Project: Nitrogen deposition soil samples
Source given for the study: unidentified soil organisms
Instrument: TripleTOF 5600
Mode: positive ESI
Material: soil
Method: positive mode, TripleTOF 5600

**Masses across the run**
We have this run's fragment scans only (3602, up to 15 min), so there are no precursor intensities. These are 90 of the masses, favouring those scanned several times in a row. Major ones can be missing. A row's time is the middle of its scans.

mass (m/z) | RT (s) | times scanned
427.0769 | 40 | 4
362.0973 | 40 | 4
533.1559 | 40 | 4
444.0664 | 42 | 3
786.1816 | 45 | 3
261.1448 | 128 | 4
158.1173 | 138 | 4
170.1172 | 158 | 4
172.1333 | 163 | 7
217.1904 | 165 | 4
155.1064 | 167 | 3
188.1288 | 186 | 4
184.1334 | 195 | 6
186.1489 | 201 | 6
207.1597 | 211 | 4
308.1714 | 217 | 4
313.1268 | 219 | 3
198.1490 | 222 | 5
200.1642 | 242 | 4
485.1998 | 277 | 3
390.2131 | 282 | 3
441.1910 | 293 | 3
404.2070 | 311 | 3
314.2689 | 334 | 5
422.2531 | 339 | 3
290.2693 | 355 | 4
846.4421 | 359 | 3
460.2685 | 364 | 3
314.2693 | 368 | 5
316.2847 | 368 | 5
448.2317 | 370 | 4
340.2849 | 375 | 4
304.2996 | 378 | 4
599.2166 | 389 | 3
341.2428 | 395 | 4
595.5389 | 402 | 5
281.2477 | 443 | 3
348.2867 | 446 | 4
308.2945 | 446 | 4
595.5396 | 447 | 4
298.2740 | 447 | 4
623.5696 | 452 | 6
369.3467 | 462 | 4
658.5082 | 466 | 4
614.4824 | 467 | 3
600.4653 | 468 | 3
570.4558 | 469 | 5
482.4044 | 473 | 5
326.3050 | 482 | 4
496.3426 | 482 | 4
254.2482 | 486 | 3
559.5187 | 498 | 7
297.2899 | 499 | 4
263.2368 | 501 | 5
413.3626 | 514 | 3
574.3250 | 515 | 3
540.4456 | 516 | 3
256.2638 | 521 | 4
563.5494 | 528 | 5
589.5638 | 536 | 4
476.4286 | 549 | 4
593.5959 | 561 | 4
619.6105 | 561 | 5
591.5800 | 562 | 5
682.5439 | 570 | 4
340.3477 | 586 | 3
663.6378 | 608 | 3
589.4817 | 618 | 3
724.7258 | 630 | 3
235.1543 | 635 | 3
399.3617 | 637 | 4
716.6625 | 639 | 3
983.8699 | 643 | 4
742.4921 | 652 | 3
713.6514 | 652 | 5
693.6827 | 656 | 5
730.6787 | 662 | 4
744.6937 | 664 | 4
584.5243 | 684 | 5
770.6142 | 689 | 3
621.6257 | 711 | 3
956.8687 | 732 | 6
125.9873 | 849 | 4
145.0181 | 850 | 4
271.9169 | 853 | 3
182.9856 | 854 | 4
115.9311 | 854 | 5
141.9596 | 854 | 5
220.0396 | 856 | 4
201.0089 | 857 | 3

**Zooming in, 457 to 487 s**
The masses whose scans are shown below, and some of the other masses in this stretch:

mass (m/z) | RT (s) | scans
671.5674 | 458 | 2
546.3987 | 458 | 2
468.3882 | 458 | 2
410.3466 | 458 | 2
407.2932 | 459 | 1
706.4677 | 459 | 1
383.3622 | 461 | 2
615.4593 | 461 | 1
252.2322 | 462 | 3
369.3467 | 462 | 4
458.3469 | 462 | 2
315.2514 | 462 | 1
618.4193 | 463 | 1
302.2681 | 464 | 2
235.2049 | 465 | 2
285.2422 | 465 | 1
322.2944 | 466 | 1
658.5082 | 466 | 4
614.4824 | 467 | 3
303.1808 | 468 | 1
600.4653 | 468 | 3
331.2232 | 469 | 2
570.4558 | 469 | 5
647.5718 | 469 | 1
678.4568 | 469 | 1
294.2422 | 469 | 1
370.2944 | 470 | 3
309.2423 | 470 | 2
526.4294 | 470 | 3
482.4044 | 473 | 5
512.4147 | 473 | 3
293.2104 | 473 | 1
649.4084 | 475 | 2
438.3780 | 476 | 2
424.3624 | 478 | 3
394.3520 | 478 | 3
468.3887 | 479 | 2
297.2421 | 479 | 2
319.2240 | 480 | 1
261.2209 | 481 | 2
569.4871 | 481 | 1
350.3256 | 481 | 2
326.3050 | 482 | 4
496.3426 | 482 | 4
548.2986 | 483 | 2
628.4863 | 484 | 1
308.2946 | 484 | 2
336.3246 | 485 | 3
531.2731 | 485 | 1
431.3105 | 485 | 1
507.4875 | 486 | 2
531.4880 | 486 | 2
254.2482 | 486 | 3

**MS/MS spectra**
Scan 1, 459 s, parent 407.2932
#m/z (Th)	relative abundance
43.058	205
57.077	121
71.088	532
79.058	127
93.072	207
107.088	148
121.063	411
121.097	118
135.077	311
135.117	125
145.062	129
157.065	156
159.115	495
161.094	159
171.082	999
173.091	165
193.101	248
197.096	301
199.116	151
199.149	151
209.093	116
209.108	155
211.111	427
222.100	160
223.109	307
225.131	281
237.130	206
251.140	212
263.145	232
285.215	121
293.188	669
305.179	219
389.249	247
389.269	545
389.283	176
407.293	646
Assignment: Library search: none. No confident formula. Losses from the precursor: H2O to 389.283. By mass alone: 135.117 C10H15+.

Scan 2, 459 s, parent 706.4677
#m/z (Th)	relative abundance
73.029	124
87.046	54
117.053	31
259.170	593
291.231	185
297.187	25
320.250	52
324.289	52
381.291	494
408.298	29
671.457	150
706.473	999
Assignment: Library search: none. Tentative formulas, best first: C36H69NO10P+ 0.19; C43H64NO7+ 0.08. By mass alone: 117.053 C5H9O3+, 73.029 C3H5O2+.

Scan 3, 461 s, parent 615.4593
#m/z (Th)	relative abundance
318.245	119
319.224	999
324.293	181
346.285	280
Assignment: Tentative composition C36H64NaO6+. Another ion of the same compound would help confirm this.

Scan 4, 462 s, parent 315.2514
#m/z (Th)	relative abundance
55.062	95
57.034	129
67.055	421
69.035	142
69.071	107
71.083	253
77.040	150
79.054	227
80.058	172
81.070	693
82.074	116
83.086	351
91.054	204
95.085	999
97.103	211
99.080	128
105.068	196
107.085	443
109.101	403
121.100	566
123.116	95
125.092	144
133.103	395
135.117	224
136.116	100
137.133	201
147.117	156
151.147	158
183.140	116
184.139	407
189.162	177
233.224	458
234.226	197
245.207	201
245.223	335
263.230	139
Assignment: Tentative composition C18H35O4+.

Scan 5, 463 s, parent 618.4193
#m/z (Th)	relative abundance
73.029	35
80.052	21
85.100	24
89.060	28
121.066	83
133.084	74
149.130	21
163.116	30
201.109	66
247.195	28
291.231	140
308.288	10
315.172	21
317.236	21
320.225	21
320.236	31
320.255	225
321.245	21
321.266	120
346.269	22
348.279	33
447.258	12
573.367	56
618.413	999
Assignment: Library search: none. No confident formula. By mass alone: 89.060 C4H9O2+, 85.100 C6H13+, 73.029 C3H5O2+.

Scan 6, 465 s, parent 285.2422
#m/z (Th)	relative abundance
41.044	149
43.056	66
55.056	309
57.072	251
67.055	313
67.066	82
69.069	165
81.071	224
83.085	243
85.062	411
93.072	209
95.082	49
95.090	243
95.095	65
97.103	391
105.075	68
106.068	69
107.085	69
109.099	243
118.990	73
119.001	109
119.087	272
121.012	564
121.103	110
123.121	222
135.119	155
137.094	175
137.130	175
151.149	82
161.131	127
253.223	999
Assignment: Fragments: 119.087 C9H11+, 97.103 C7H13+, 67.055 C5H7+, 55.056 C4H7+. Tentative composition C17H33O3+. Much of the strong signal is not assigned to this ion.

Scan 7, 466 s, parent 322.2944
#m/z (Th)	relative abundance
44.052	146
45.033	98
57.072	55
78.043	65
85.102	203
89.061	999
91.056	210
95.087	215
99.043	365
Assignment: Tentative composition C17H40NO4+. This scan alone may not settle the call.
Candidates for C17H36O4 [M+NH4]+, with the chance of each: 0.27 2-[2-(2-undecoxyethoxy)ethoxy]ethanol, CCCCCCCCCCCOCCOCCOCCO; 0.73 none of these

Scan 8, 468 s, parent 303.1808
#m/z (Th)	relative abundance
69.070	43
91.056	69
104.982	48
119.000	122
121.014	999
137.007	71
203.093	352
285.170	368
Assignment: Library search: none. Tentative formulas, best first: C16H23N4O2+ 0.27. Losses from the precursor: H2O to 285.170.

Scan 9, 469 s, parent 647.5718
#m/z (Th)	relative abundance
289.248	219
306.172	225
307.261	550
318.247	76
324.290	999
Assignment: Tentative composition C40H75N2O4+.

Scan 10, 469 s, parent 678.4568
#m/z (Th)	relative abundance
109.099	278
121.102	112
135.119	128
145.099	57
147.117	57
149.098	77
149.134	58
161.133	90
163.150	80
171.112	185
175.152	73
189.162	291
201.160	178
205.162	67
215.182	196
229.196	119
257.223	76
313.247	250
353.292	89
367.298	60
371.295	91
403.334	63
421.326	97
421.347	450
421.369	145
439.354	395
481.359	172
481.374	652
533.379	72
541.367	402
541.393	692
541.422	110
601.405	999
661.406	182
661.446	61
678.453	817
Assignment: Tentative composition C38H64NO9+.

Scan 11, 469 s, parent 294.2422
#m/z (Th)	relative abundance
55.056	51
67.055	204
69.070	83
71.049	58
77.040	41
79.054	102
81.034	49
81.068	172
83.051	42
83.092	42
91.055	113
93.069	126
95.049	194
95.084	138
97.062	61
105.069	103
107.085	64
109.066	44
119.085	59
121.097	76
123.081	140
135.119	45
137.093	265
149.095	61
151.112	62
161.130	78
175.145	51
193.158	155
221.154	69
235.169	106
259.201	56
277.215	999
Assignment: Tentative composition C18H32NO2+.

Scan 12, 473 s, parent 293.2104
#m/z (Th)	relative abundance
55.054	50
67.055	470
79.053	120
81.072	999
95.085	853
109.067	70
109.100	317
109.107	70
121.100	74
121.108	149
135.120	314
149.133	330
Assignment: Peaks explained: 149.133 C11H17+, 95.085 C7H11+, 67.055 C5H7+. The ion is C18H29O3+.

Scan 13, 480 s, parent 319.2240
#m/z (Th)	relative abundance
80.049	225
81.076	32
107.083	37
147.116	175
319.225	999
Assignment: The ion is C18H32NaO3+. Another ion of the same compound would help confirm this.

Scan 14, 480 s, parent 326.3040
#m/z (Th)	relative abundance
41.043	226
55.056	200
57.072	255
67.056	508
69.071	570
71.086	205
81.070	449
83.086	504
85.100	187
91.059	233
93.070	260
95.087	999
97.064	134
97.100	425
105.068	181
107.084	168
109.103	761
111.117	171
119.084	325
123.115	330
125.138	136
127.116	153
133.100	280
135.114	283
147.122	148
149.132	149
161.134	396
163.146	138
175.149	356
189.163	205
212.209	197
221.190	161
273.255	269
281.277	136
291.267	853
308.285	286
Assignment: Assigned product ions: 291.267 C20H35O+, 109.103 C8H13+, 95.087 C7H11+. C20H40NO2+; most likely C20H36O2 as [M+NH4]+. No structure assigned.

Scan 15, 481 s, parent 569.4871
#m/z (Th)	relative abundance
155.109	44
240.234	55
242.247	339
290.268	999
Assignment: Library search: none. Tentative formulas, best first: C33H65N2O5+ 0.48.

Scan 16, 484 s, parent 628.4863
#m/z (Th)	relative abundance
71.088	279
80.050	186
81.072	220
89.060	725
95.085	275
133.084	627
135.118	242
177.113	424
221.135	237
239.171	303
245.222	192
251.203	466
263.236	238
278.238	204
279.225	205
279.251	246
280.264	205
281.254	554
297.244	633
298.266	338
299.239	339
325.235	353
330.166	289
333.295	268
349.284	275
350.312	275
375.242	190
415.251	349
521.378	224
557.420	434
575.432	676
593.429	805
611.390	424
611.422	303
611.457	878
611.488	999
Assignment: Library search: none. No confident formula. Losses from the precursor: NH3 to 611.457. By mass alone: 135.118 C10H15+, 89.060 C4H9O2+, 80.050 C5H6N+. Possible markers: 89.060 (polyethylene glycol unit).

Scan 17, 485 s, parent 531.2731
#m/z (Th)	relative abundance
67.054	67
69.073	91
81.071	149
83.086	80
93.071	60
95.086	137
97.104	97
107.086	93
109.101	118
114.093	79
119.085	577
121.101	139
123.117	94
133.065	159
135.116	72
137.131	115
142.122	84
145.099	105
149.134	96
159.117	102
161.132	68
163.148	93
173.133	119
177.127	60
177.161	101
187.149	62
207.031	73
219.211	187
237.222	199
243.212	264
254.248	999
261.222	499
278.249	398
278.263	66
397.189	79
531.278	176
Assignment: Tentative composition C33H39O6+. Another ion of the same compound would help confirm this.

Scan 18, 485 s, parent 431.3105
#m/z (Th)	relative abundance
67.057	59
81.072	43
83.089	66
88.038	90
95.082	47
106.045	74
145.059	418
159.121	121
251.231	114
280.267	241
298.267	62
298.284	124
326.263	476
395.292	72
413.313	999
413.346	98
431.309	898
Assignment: Tentative composition C22H43N2O6+. This scan alone may not settle the call.

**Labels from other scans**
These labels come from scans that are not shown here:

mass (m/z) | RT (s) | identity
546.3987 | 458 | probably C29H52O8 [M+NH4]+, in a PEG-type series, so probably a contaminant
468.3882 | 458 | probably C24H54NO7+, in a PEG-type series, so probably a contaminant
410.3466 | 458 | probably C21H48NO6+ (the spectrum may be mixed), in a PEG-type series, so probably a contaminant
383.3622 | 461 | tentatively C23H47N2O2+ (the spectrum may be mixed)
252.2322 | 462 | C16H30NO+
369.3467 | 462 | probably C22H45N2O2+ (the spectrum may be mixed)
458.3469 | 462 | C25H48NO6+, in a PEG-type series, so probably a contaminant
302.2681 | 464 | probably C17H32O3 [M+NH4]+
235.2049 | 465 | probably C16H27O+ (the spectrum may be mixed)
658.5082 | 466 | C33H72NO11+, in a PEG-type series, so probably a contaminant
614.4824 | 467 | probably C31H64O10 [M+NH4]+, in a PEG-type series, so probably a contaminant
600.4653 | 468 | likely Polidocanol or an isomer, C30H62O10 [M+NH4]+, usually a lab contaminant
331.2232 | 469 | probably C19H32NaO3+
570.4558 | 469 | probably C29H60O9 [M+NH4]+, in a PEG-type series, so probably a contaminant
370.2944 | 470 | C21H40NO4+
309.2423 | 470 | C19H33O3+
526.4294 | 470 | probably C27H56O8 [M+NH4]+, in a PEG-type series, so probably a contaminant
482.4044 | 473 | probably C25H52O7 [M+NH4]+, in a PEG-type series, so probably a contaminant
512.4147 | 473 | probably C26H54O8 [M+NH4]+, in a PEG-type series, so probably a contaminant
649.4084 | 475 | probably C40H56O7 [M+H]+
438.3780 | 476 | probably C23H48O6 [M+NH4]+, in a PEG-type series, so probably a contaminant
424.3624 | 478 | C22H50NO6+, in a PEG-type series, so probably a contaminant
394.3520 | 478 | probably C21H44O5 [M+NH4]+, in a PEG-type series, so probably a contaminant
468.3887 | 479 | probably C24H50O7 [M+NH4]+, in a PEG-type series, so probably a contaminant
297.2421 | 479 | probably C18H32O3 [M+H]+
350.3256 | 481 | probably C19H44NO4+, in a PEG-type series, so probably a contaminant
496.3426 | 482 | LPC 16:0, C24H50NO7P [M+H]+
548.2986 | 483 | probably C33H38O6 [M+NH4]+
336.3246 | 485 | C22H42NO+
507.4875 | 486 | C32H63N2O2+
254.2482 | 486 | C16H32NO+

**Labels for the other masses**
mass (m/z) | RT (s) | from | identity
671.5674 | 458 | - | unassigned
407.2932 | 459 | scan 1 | unassigned
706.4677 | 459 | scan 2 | unassigned
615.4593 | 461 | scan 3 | tentatively C36H64NaO6+
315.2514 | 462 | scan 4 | tentatively C18H35O4+
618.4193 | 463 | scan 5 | unassigned
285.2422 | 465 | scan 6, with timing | probably [M+H]+ of the molecule that gives 302.2681 (C17H32O3)
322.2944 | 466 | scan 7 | tentatively C17H40NO4+
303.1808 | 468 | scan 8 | unassigned
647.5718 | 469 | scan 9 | tentatively C40H75N2O4+
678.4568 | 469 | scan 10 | tentatively C38H64NO9+
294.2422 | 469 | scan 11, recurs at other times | tentatively C18H32NO2+ (perhaps background, or a peak's tail)
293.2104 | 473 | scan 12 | C18H29O3+
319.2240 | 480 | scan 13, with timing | probably [M+Na]+ of the molecule that gives 297.2421 (C18H32O3)
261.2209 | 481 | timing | probably [M+H-2H2O]+ of the molecule that gives 297.2421 (C18H32O3)
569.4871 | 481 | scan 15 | unassigned
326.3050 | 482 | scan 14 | probably C20H36O2 [M+NH4]+
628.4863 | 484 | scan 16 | unassigned
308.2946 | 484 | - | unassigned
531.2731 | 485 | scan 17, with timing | probably [M+H]+ of the molecule that gives 548.2986 (C33H38O6)
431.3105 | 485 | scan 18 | tentatively C22H43N2O6+
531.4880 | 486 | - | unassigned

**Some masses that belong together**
- At 464 s, 2 masses probably come from one molecule, C17H32O3: 302.2681 [M+NH4]+ and 285.2422 [M+H]+.
- At 479 s, 3 masses probably come from one molecule, C18H32O3: 297.2421 [M+H]+, 319.2240 [M+Na]+ and 261.2209 [M+H-2H2O]+.
- At 483 s, 2 masses probably come from one molecule, C33H38O6: 548.2986 [M+NH4]+ and 531.2731 [M+H]+.